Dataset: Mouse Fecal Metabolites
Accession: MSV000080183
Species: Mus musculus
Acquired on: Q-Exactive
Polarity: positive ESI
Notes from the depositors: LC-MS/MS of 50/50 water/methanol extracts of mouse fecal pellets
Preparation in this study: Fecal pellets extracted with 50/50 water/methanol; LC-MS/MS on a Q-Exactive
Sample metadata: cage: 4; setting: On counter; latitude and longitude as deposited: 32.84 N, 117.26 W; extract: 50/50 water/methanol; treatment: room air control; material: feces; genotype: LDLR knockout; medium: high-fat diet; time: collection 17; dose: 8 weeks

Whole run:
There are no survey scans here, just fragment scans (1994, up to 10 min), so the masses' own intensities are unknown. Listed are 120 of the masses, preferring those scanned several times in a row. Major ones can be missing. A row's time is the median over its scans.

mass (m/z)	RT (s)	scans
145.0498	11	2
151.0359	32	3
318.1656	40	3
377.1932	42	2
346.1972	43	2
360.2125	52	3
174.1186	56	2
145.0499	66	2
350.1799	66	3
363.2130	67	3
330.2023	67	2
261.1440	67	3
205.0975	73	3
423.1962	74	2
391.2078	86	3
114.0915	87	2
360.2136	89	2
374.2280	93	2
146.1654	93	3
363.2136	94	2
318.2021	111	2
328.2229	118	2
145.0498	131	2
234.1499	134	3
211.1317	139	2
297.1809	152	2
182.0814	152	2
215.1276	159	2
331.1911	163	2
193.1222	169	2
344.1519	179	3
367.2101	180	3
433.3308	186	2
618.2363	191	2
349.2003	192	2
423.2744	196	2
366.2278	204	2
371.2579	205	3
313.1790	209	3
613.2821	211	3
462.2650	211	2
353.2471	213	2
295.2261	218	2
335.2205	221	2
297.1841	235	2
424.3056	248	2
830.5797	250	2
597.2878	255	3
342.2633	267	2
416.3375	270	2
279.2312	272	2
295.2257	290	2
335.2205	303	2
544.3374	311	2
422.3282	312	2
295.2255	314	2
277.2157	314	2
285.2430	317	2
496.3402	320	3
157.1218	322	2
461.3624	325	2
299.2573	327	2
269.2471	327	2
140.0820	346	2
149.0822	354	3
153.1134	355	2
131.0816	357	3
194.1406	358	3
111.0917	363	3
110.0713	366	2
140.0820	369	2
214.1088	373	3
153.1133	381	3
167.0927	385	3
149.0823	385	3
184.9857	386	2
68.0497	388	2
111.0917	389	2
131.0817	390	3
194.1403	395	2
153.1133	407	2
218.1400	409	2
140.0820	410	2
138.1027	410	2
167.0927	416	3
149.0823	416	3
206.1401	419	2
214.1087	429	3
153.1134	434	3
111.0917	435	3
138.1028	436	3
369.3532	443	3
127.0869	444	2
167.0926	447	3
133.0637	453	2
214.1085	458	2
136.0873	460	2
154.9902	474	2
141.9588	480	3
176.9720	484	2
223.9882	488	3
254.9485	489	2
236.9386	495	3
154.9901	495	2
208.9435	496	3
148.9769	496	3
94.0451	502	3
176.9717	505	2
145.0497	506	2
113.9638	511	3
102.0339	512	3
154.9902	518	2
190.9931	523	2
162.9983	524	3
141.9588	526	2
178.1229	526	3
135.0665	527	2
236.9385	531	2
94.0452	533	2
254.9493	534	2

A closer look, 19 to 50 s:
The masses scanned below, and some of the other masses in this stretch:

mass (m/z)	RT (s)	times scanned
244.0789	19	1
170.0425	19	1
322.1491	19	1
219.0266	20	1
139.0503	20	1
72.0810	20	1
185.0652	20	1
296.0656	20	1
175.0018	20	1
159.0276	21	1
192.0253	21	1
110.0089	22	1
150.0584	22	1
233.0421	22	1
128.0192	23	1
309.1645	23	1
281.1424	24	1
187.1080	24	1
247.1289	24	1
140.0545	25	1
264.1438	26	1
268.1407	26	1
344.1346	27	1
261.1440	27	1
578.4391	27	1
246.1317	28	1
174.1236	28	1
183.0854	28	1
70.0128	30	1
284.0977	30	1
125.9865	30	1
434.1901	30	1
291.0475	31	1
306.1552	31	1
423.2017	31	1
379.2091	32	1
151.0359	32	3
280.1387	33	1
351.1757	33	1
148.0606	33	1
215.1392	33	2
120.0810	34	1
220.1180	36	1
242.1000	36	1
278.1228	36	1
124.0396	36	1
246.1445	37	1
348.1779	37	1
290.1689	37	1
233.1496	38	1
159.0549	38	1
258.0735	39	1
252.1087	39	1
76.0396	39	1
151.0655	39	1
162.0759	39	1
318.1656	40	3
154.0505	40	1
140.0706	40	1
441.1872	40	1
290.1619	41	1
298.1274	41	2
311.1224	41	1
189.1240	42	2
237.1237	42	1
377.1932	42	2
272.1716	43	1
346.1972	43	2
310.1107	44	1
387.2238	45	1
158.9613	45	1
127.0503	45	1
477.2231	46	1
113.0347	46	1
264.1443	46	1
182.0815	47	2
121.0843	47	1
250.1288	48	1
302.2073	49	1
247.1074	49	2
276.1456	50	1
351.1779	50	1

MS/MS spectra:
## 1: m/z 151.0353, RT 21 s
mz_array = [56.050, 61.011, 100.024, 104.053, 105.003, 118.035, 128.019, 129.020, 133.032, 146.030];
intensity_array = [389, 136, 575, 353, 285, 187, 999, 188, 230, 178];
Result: Likely magnesium adduct ion: MgC5H7N2O2+. This scan alone may not settle the call. Confidence 0.77.

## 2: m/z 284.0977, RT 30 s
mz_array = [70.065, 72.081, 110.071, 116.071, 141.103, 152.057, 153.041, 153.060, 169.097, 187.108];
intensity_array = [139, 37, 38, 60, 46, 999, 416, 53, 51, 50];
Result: [M+H]+ of C10H13N5O5; best candidate, uncertain: Guanosine, Nc1nc2c(ncn2C2OC(CO)C(O)C2O)c(=O)[nH]1. Confidence 0.65.
Chance of each structure for C10H13N5O5 [M+H]+:
- Guanosine, Nc1nc2c(ncn2C2OC(CO)C(O)C2O)c(=O)[nH]1 (65%)
- something else (35%)
Peak assignments:
- m/z 70.065 C4H8N+
- m/z 116.071 C5H10NO2+
- m/z 141.103 C7H13N2O+
- m/z 152.057 C5H6N5O+
- m/z 153.041 C5H5N4O2+
- m/z 169.097 C8H13N2O2+

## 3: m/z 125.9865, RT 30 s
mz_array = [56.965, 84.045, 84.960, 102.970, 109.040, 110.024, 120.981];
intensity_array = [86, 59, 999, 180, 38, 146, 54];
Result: Likely calcium adduct ion: CaC3H4NO2+. Confidence 0.65.

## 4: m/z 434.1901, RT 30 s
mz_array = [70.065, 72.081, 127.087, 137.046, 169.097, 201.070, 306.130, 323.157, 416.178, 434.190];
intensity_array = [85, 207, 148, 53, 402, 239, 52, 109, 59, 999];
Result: C17H32N5O4S2+; most likely C17H31N5O4S2 as [M+H]+. No structure assigned. Confidence 0.87.
Peak assignments:
- m/z 70.065 C4H8N+
- m/z 72.081 C4H10N+
- m/z 127.087 C6H11N2O+
- m/z 169.097 C8H13N2O2+
- m/z 306.130 C12H24N3O2S2+
- m/z 323.157 C12H27N4O2S2+
- m/z 416.178 C17H30N5O3S2+ (loss of H2O)
- m/z 434.190 C17H32N5O4S2+ (precursor)

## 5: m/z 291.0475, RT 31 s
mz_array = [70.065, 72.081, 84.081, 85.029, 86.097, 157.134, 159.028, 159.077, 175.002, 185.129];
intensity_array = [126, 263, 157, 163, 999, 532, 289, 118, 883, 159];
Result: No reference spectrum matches. Formula: undetermined. Low-mass fragments fit 86.097 C5H12N+, 85.029 C4H5O2+, 84.081 C5H10N+, 72.081 C4H10N+, 70.065 C4H8N+.

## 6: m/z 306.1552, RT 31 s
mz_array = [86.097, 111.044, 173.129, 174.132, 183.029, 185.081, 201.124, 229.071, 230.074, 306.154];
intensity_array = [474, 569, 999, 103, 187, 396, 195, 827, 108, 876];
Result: Best ion formula, uncertain: C13H24NO7+. This scan alone may not settle the call. Confidence 0.77.
Peak assignments:
- m/z 86.097 C5H12N+
- m/z 111.044 C6H7O2+
- m/z 185.081 C9H13O4+
- m/z 229.071 C10H13O6+
- m/z 306.154 C13H24NO7+ (precursor)

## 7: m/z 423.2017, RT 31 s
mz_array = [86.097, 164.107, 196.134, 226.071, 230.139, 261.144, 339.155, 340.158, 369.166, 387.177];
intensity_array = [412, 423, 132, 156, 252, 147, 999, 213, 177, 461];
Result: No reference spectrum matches. Formula: undetermined. Low-mass fragments fit 86.097 C5H12N+.

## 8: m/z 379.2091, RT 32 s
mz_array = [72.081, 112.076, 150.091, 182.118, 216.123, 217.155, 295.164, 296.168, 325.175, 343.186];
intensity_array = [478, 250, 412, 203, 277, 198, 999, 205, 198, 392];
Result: C16H31N2O8+; most likely C16H30N2O8 as [M+H]+. No structure assigned. Confidence 0.99.
Chance of each structure for C16H30N2O8 [M+H]+:
- CC(C)C(NC(=O)C(NCC(=O)C(O)C(O)C(O)CO)C(C)C)C(=O)O (in silico) (12%)
- CC(C)C(NC(=O)C(NCC1(O)OC(CO)C(O)C1O)C(C)C)C(=O)O (in silico) (4%)
- something else (84%)
Peak assignments:
- m/z 72.081 C4H10N+
- m/z 112.076 C6H10NO+
- m/z 150.091 C9H12NO+
- m/z 182.118 C10H16NO2+
- m/z 216.123 C10H18NO4+
- m/z 217.155 C10H21N2O3+
- m/z 295.164 C15H23N2O4+
- m/z 325.175 C16H25N2O5+ (loss of 3 H2O)
- m/z 343.186 C16H27N2O6+ (loss of 2 H2O)

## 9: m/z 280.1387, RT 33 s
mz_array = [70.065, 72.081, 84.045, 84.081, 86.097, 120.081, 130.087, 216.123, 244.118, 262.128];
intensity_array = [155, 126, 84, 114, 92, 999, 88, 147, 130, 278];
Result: C11H22NO7+; most likely C11H21NO7 as [M+H]+. No structure assigned. Confidence 0.97.
Chance of each structure for C11H21NO7 [M+H]+:
- CC(C)C(NCC(=O)C(O)C(O)C(O)CO)C(=O)O (13%)
- CC(C)C(N)C(=O)OCC(=O)C(O)C(O)C(O)CO (7%)
- N-(1-Deoxy-1-fructosyl)valine, CC(C)C(NCC1(O)OC(CO)C(O)C1O)C(=O)O (5%)
- N-(1-deoxy-fructopyranos-1-yl)-valine betaine, CC(C)C(NCC1(O)OCC(O)C(O)C1O)C(=O)O (3%)
- CC(C)C(N)C(=O)OCC1(O)OC(CO)C(O)C1O (3%)
- something else (69%)
Peak assignments:
- m/z 70.065 C4H8N+
- m/z 72.081 C4H10N+
- m/z 84.045 C4H6NO+
- m/z 84.081 C5H10N+
- m/z 86.097 C5H12N+
- m/z 120.081 C8H10N+
- m/z 130.087 C6H12NO2+
- m/z 216.123 C10H18NO4+ (loss of CH2O2 + H2O)
- m/z 244.118 C11H18NO5+ (loss of 2 H2O)
- m/z 262.128 C11H20NO6+ (loss of H2O)

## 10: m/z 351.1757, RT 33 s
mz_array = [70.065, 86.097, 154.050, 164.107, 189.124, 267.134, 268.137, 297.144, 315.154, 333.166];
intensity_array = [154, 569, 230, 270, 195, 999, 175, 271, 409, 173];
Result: C14H27N2O8+; most likely C14H26N2O8 as [M+H]+. No structure assigned. Confidence 0.95.
Peak assignments:
- m/z 70.065 C4H8N+
- m/z 86.097 C5H12N+
- m/z 154.050 C7H8NO3+
- m/z 164.107 C10H14NO+
- m/z 189.124 C8H17N2O3+
- m/z 267.134 C13H19N2O4+
- m/z 297.144 C14H21N2O5+ (loss of 3 H2O)
- m/z 315.154 C14H23N2O6+ (loss of 2 H2O)
- m/z 333.166 C14H25N2O7+ (loss of H2O)

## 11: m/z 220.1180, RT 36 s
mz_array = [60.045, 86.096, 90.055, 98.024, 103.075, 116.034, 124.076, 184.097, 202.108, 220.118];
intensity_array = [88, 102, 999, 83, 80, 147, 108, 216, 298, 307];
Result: Neutral formula C9H17NO5 ([M+H]+); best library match pantothenic acid, SMILES CC(C)(CO)C(O)C(=O)NCCC(=O)O.
Peak assignments:
- m/z 86.096 C5H12N+
- m/z 90.055 C3H8NO2+
- m/z 98.024 C4H4NO2+
- m/z 103.075 C5H11O2+
- m/z 116.034 C4H6NO3+
- m/z 124.076 C7H10NO+
- m/z 184.097 C9H14NO3+ (loss of 2 H2O)
- m/z 202.108 C9H16NO4+ (loss of H2O)
- m/z 220.118 C9H18NO5+ (precursor)

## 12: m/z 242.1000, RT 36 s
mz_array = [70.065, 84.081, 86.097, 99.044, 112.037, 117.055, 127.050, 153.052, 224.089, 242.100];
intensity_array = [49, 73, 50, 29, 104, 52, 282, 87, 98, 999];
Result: Elutes with scan 11, and the two masses fit one molecule, C9H17NO5, as [M+H]+ there and [M+Na]+ here. The ion is then C9H17NNaO5+.
Peak assignments:
- m/z 70.065 C4H8N+
- m/z 84.081 C5H10N+
- m/z 86.097 C5H12N+
- m/z 99.044 C5H7O2+
- m/z 112.037 C3H7NNaO2+
- m/z 117.055 C5H9O3+
- m/z 153.052 C6H10NaO3+ (loss of C3H7NO2)
- m/z 224.089 C9H15NNaO4+ (loss of H2O)
- m/z 242.100 C9H17NNaO5+ (precursor)

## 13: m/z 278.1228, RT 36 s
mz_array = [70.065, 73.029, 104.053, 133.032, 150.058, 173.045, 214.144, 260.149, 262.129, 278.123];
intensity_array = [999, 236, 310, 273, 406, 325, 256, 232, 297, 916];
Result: Best ion formula, uncertain: C11H20NO7+. This scan alone may not settle the call. Confidence 0.82.
Chance of each structure for C11H20NO7 [M]+:
- C[N+](C)(C)CCOC(=O)CC(O)(CC(=O)O)C(=O)O (21%)
- C[N+](C)(C)CCOC(=O)C(O)(CC(=O)O)CC(=O)O (8%)
- C[N+](C)(C)CCOC(=O)CC(C(=O)O)C(O)C(=O)O (8%)
- C[N+](C)(C)CCOC(=O)C(O)C(CC(=O)O)C(=O)O (5%)
- something else (58%)
Peak assignments:
- m/z 70.065 C4H8N+
- m/z 73.029 C3H5O2+
- m/z 173.045 C7H9O5+
- m/z 278.123 C11H20NO7+ (precursor)

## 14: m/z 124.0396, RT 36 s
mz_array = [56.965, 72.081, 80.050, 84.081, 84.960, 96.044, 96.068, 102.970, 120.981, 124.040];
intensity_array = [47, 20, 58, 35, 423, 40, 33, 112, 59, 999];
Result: Best ion formula, uncertain: C6H6NO2+. This scan alone may not settle the call.

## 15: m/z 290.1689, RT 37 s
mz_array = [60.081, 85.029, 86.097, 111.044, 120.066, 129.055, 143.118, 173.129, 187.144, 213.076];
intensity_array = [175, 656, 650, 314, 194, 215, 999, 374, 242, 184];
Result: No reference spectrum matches. Formula candidates: C12H24N3O5+ 0.53. The first would be C12H23N3O5 as [M+H]+. Assuming C12H24N3O5+: fragment formulas: 187.144 C9H19N2O2+, 173.129 C8H17N2O2+, 143.118 C7H15N2O+, 129.055 C6H9O3+, 120.066 C4H10NO3+, 111.044 C6H7O2+, 86.097 C5H12N+, 85.029 C4H5O2+, 60.081 C3H10N+.

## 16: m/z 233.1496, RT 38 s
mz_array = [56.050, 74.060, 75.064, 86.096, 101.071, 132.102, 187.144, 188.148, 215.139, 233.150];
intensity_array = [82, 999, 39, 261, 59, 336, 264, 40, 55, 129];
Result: C10H21N2O4+; most likely C10H20N2O4 as [M+H]+. No structure assigned. Confidence 0.98.
Peak assignments:
- m/z 56.050 C3H6N+
- m/z 74.060 C3H8NO+
- m/z 86.096 C5H12N+
- m/z 101.071 C4H9N2O+
- m/z 132.102 C6H14NO2+
- m/z 187.144 C9H19N2O2+ (loss of CH2O2)
- m/z 215.139 C10H19N2O3+ (loss of H2O)
- m/z 233.150 C10H21N2O4+ (precursor)

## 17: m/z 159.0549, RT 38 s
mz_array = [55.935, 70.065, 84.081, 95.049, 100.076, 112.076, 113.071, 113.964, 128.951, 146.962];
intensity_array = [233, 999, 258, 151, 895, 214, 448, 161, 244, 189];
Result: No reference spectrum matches. Formula: undetermined. Low-mass fragments fit 84.081 C5H10N+.

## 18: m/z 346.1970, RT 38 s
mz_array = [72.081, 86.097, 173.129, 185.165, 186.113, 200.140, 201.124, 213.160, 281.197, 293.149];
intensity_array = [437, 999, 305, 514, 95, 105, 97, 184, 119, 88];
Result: C15H28N3O6+; most likely C15H27N3O6 as [M+H]+. No structure assigned. Confidence 0.95. Class: Polypeptides.
Chance of each structure for C15H27N3O6 [M+H]+:
- Val-Leu-Asp, CC(C)CC(NC(=O)C(N)C(C)C)C(=O)NC(CC(=O)O)C(=O)O (11%)
- Val-Ile-Asp, CCC(C)C(NC(=O)C(N)C(C)C)C(=O)NC(CC(=O)O)C(=O)O (5%)
- Leu-Val-Asp, CC(C)CC(N)C(=O)NC(C(=O)NC(CC(=O)O)C(=O)O)C(C)C (3%)
- something else (81%)
Peak assignments:
- m/z 72.081 C4H10N+
- m/z 86.097 C5H12N+
- m/z 173.129 C8H17N2O2+
- m/z 185.165 C10H21N2O+
- m/z 186.113 C9H16NO3+
- m/z 200.140 C9H18N3O2+
- m/z 201.124 C9H17N2O3+
- m/z 213.160 C11H21N2O2+
- m/z 293.149 C15H21N2O4+ (loss of 2 H2O + NH3)

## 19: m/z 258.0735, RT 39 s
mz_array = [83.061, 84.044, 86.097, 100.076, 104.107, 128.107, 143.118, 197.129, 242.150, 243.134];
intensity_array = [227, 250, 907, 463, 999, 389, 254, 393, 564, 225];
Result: Comes out with scan 11, and together they fit one molecule, C9H17NO5, as [M+H]+ there and [M+K]+ here. Going by this scan only: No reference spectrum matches. Formula: undetermined. Low-mass fragments fit 104.107 C5H14NO+, 86.097 C5H12N+, 84.044 C4H6NO+, 83.061 C4H7N2+.

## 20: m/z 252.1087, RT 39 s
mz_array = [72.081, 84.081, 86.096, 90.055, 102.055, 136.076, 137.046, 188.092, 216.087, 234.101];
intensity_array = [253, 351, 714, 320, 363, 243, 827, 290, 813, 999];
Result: C9H18NO7+; most likely C9H17NO7 as [M+H]+. No structure assigned. Confidence 0.77.
Chance of each structure for C9H17NO7 [M+H]+:
- CC(NC(C=O)C(O)C(O)C(O)CO)C(=O)O (14%)
- CC(OC(C(N)C=O)C(O)C(O)CO)C(=O)O (6%)
- N-(1-Deoxy-1-fructosyl)alanine, CC(NCC1(O)OC(CO)C(O)C1O)C(=O)O (3%)
- something else (77%)
Peak assignments:
- m/z 72.081 C4H10N+
- m/z 84.081 C5H10N+
- m/z 86.096 C5H12N+
- m/z 90.055 C3H8NO2+
- m/z 102.055 C4H8NO2+
- m/z 136.076 C8H10NO+
- m/z 137.046 C7H7NO2+•
- m/z 188.092 C8H14NO4+ (loss of CH2O2 + H2O)
- m/z 216.087 C9H14NO5+ (loss of 2 H2O)

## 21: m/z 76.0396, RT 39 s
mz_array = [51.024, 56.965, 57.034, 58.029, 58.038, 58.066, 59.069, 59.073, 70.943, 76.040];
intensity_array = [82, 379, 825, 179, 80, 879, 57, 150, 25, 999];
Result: Composition C2H6NO2+; not identified further. Some main peaks are unassigned, so the spectrum may be mixed.

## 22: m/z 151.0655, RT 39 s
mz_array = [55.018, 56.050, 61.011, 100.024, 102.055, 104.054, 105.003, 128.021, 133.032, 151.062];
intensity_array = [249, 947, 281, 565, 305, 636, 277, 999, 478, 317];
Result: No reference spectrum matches. Formula: undetermined. Low-mass fragments fit 56.050 C3H6N+.

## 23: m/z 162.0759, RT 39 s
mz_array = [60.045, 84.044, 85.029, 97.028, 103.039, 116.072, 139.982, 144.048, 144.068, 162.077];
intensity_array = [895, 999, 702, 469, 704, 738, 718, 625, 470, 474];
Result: Composition C6H12NO4+; not identified further. Confidence 1.00.
Chance of each structure:
- Glutamic acid gamma methyl ester, COC(=O)CCC(N)C(=O)O as [M+H]+ (7%)
- 3-amino-3-deoxy-glucopyranose, NC1C(O)C(O)OC(CO)C1O as [M+H-H2O]+ (4%)
- Aminoadipate, NC(CCCC(=O)O)C(=O)O as [M+H]+ (4%)
- methyl glutamate, COC(=O)C(N)CCC(=O)O as [M+H]+ (3%)
- Glucosamine, NC1C(O)OC(CO)C(O)C1O as [M+H-H2O]+ (3%)
- something else (79%)
Peak assignments:
- m/z 60.045 C2H6NO+
- m/z 84.044 C4H6NO+ (loss of C2H6O3)
- m/z 85.029 C4H5O2+ (loss of C2H7NO2)
- m/z 97.028 C5H5O2+
- m/z 103.039 C4H7O3+ (loss of C2H5NO)
- m/z 162.077 C6H12NO4+ (precursor)

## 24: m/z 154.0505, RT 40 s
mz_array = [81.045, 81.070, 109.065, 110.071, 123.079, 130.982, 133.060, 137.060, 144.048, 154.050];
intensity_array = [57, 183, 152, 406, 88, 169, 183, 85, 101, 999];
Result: Best ion formula, uncertain: C7H8NO3+. This spectrum alone may not be enough to confirm it. Some main peaks are unassigned, so the spectrum may be mixed.

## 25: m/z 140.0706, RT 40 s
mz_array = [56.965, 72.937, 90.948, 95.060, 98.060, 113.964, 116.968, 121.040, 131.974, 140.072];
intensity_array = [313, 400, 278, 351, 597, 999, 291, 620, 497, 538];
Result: Composition C7H10NO2+; not identified further. Some main peaks are unassigned, so the spectrum may be mixed.

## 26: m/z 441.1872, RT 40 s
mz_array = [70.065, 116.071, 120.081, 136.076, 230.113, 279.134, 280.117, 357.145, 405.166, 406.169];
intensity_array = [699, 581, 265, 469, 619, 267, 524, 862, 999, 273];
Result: Best ion formula, uncertain: C20H29N2O9+. Confidence 0.52.
Chance of each structure for C20H28N2O9 [M+H]+:
- O=C(CNC(Cc1ccc(O)cc1)C(=O)N1CCCC1C(=O)O)C(O)C(O)C(O)CO (in silico) (8%)
- NC(Cc1ccc(O)cc1)C(=O)N1CCCC1C(=O)OCC1OC(O)C(O)C(O)C1O (5%)
- O=C(O)C1CCCN1C(=O)C(Cc1ccc(O)cc1)NCC1(O)OC(CO)C(O)C1O (in silico) (3%)
- something else (84%)
Peak assignments:
- m/z 70.065 C4H8N+
- m/z 116.071 C5H10NO2+
- m/z 120.081 C8H10N+
- m/z 136.076 C8H10NO+
- m/z 279.134 C14H19N2O4+
- m/z 280.117 C14H18NO5+
- m/z 357.145 C19H21N2O5+
- m/z 405.166 C20H25N2O7+ (loss of 2 H2O)

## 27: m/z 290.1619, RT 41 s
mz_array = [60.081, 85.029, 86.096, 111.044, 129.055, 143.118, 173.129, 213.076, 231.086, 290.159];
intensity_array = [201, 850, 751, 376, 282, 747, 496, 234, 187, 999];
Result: Best ion formula, uncertain: C13H24NO6+. Confidence 0.72.
Peak assignments:
- m/z 60.081 C3H10N+
- m/z 85.029 C4H5O2+
- m/z 86.096 C5H12N+
- m/z 111.044 C6H7O2+
- m/z 129.055 C6H9O3+
- m/z 213.076 C10H13O5+
- m/z 231.086 C10H15O6+ (loss of C3H9N)
- m/z 290.159 C13H24NO6+ (precursor)

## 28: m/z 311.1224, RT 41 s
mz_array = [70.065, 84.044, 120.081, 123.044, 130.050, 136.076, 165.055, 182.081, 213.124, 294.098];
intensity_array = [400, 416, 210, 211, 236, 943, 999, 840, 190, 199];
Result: Tentative: Glutamyltyrosine (C14H18N2O6, [M+H]+), O=C(O)C(N)CCC(O)=NC(Cc1ccc(O)cc1)C(=O)O, or a close isomer. The isomer alpha-Glutamyl-Tyrosine (NC(CCC(=O)O)C(=O)NC(Cc1ccc(O)cc1)C(=O)O) fits about as well.
Peak assignments:
- m/z 84.044 C4H6NO+
- m/z 123.044 C7H7O2+
- m/z 130.050 C5H8NO3+
- m/z 136.076 C8H10NO+
- m/z 165.055 C9H9O3+
- m/z 182.081 C9H12NO3+
- m/z 294.098 C14H16NO6+ (loss of NH3)

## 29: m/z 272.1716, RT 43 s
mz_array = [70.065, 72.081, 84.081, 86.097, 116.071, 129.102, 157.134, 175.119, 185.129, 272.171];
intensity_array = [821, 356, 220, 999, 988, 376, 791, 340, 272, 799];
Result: C11H22N5O3+; most likely C11H21N5O3 as [M+H]+. No structure assigned. Confidence 0.96. Class: Carboxylic acids and derivatives.
Peak assignments:
- m/z 70.065 C4H8N+
- m/z 72.081 C4H10N+
- m/z 84.081 C5H10N+
- m/z 86.097 C5H12N+
- m/z 116.071 C5H10NO2+
- m/z 129.102 C6H13N2O+
- m/z 157.134 C8H17N2O+
- m/z 175.119 C6H15N4O2+ (loss of C5H7NO)
- m/z 185.129 C9H17N2O2+ (loss of C2H5N3O)
- m/z 272.171 C11H22N5O3+ (precursor)

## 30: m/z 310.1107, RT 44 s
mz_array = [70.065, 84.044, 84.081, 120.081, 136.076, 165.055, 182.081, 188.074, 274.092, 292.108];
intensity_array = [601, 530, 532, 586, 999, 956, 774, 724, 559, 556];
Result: C11H20NO9+; most likely C11H19NO9 as [M+H]+. No structure assigned. This scan alone may not settle the call. Confidence 0.71.
Chance of each structure for C11H19NO9 [M+H]+:
- N-acetylneuraminate, CC(=O)NC1C(O)CC(O)(C(=O)O)OC1C(O)C(O)CO (25%)
- Aceneuramic acid, CC(=O)NC(C(O)CC(=O)C(=O)O)C(O)C(O)C(O)CO (17%)
- CC(=O)NC(C(O)C(O)CO)C1OC(O)(C(=O)O)CC1O (12%)
- CC(=O)NC1C(O)CC2(OC1C(O)C(O)CO)OC2(O)O (4%)
- CC(=O)NC1C(O)CC(O)(C(=O)O)OC(C(O)CO)C1O (3%)
- something else (39%)
Peak assignments:
- m/z 70.065 C4H8N+
- m/z 84.044 C4H6NO+
- m/z 84.081 C5H10N+
- m/z 120.081 C8H10N+
- m/z 136.076 C8H10NO+
- m/z 165.055 C9H9O3+
- m/z 182.081 C9H12NO3+
- m/z 274.092 C11H16NO7+ (loss of 2 H2O)

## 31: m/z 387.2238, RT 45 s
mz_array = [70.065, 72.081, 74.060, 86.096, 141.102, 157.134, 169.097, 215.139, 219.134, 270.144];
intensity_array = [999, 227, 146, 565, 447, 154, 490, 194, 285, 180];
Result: C17H31N4O6+; most likely C17H30N4O6 as [M+H]+. No structure assigned. Confidence 0.93.
Peak assignments:
- m/z 70.065 C4H8N+
- m/z 72.081 C4H10N+
- m/z 74.060 C3H8NO+
- m/z 86.096 C5H12N+
- m/z 141.102 C7H13N2O+
- m/z 157.134 C8H17N2O+
- m/z 169.097 C8H13N2O2+
- m/z 215.139 C10H19N2O3+
- m/z 219.134 C9H19N2O4+
- m/z 270.144 C12H20N3O4+

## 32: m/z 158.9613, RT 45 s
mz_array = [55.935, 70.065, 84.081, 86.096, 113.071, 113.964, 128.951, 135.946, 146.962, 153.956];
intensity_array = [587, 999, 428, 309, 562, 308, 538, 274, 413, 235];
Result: Reads as salt cluster ion. Confidence 0.97.

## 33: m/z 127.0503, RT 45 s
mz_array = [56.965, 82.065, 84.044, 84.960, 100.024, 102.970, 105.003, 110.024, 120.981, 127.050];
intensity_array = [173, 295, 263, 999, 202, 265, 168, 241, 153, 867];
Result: C5H7N2O2+; most likely C5H6N2O2 as [M+H]+. No structure assigned. Some main peaks are unassigned, so the spectrum may be mixed.

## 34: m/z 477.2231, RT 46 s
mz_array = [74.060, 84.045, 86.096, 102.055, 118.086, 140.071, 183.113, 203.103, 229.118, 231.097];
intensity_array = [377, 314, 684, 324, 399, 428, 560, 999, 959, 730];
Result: C19H33N4O10+; most likely C19H32N4O10 as [M+H]+. No structure assigned. Confidence 0.97.
Chance of each structure for C19H32N4O10 [M+H]+:
- CC(C)C(NC(=O)C(CCC(=O)O)NC(=O)C(CCC(=O)O)NC(=O)C(N)C(C)O)C(=O)O (in silico) (14%)
- something else (86%)
Peak assignments:
- m/z 74.060 C3H8NO+
- m/z 84.045 C4H6NO+
- m/z 86.096 C5H12N+
- m/z 102.055 C4H8NO2+
- m/z 118.086 C5H12NO2+
- m/z 140.071 C7H10NO2+
- m/z 183.113 C9H15N2O2+
- m/z 203.103 C8H15N2O4+
- m/z 229.118 C10H17N2O4+
- m/z 231.097 C9H15N2O5+

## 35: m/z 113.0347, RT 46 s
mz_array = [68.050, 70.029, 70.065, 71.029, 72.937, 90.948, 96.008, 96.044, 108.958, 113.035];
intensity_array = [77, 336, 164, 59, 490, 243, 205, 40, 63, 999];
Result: [M+H]+ of C4H4N2O2, probably Uracil, O=c1cc[nH]c(=O)[nH]1.

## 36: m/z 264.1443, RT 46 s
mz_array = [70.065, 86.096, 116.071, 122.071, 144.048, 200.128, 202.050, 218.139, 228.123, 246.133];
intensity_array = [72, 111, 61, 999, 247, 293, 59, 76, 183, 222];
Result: Best ion formula, uncertain: C11H23N2O3S+. What was isolated is the M+1 isotope of that ion.

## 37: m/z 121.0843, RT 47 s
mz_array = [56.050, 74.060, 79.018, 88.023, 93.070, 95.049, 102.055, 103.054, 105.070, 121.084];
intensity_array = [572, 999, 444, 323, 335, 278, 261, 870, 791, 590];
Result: Best ion formula, uncertain: C8H10N+. What was isolated is the M+1 isotope of that ion.

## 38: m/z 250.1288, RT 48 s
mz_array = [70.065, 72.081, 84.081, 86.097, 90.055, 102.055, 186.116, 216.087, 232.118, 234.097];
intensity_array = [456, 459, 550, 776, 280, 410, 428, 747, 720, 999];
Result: C10H20NO6+; most likely C10H19NO6 as [M+H]+. No structure assigned. Confidence 0.89.
Chance of each structure for C10H19NO6 [M+H]+:
- CC(C)C(NCC(=O)C(O)C(O)CO)C(=O)O (8%)
- Conagenin, CC(O)C(C)C(O)C(=O)NC(C)(CO)C(=O)O (5%)
- something else (87%)
Peak assignments:
- m/z 70.065 C4H8N+
- m/z 72.081 C4H10N+
- m/z 84.081 C5H10N+
- m/z 86.097 C5H12N+
- m/z 90.055 C3H8NO2+
- m/z 102.055 C4H8NO2+
- m/z 216.087 C9H14NO5+
- m/z 232.118 C10H18NO5+ (loss of H2O)
- m/z 234.097 C9H16NO6+ (loss of CH4)

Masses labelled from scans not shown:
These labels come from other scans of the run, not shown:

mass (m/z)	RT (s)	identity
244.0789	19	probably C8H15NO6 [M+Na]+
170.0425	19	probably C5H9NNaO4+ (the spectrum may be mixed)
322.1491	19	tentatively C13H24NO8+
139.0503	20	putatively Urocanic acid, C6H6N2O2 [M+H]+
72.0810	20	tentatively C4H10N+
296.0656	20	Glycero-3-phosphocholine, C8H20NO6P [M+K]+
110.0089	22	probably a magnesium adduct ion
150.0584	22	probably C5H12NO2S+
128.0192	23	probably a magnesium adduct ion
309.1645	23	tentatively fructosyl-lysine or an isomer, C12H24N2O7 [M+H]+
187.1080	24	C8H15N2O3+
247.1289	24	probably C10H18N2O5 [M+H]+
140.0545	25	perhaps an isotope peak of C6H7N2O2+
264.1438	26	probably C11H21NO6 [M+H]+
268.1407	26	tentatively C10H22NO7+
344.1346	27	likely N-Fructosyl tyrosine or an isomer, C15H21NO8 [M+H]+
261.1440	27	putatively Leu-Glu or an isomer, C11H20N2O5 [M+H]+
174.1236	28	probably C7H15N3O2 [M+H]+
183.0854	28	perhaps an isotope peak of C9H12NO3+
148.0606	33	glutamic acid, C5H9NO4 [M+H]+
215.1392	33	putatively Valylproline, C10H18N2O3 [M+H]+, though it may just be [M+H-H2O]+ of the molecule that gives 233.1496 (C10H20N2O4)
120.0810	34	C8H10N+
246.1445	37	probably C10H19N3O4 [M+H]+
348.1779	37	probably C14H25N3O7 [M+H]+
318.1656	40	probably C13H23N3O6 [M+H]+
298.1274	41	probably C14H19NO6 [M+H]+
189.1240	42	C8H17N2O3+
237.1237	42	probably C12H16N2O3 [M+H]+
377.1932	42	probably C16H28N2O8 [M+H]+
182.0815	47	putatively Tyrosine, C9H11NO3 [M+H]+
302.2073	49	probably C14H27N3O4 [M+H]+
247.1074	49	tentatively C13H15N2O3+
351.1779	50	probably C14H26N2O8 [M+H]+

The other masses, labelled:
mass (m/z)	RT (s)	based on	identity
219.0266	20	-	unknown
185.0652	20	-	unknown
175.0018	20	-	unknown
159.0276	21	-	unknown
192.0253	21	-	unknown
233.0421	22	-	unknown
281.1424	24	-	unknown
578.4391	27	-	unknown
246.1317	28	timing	probably [M+H-H2O]+ of the molecule that gives 264.1438 (C11H21NO6)
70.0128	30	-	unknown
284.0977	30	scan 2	tentatively Guanosine, C10H13N5O5 [M+H]+
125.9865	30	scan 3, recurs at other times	probably a calcium adduct ion (perhaps background, or a peak's tail)
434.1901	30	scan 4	probably C17H31N5O4S2 [M+H]+
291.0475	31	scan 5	unknown
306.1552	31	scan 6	tentatively C13H24NO7+
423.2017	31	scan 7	unknown
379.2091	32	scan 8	probably C16H30N2O8 [M+H]+
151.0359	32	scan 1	probably a magnesium adduct ion
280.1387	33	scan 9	probably C11H21NO7 [M+H]+
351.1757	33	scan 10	probably C14H26N2O8 [M+H]+
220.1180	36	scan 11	putatively pantothenic acid, C9H17NO5 [M+H]+
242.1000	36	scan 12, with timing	probably [M+Na]+ of the molecule that gives 220.1180 (putatively pantothenic acid)
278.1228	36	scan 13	tentatively C11H20NO7+
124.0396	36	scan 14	tentatively C6H6NO2+
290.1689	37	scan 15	unknown
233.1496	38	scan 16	probably C10H20N2O4 [M+H]+
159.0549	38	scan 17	unknown
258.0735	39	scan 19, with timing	probably [M+K]+ of the molecule that gives 220.1180 (putatively pantothenic acid)
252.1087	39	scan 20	probably C9H17NO7 [M+H]+
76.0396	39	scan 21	probably C2H6NO2+ (the spectrum may be mixed)
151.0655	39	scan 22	unknown
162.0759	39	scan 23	C6H12NO4+
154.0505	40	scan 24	tentatively C7H8NO3+ (the spectrum may be mixed)
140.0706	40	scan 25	probably C7H10NO2+ (the spectrum may be mixed)
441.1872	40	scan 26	tentatively C20H29N2O9+
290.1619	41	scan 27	tentatively C13H24NO6+
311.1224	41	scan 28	tentatively Glutamyltyrosine or an isomer, C14H18N2O6 [M+H]+
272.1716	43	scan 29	probably C11H21N5O3 [M+H]+
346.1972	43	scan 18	probably C15H27N3O6 [M+H]+
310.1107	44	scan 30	probably C11H19NO9 [M+H]+
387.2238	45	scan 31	probably C17H30N4O6 [M+H]+
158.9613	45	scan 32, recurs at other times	probably a salt cluster ion (perhaps background, or a peak's tail)
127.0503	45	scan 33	probably C5H6N2O2 [M+H]+ (the spectrum may be mixed)
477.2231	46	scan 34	probably C19H32N4O10 [M+H]+
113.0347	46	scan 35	likely Uracil, C4H4N2O2 [M+H]+
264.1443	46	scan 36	perhaps an isotope peak of C11H23N2O3S+
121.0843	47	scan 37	perhaps an isotope peak of C8H10N+
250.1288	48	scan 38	probably C10H19NO6 [M+H]+
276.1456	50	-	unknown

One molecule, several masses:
- At 26 s, 2 masses probably come from one molecule, C11H21NO6: 264.1438 [M+H]+ and 246.1317 [M+H-H2O]+.
- At 36 s, 3 masses probably come from one molecule, putatively pantothenic acid (C9H17NO5): 220.1180 [M+H]+, 242.1000 [M+Na]+ and 258.0735 [M+K]+.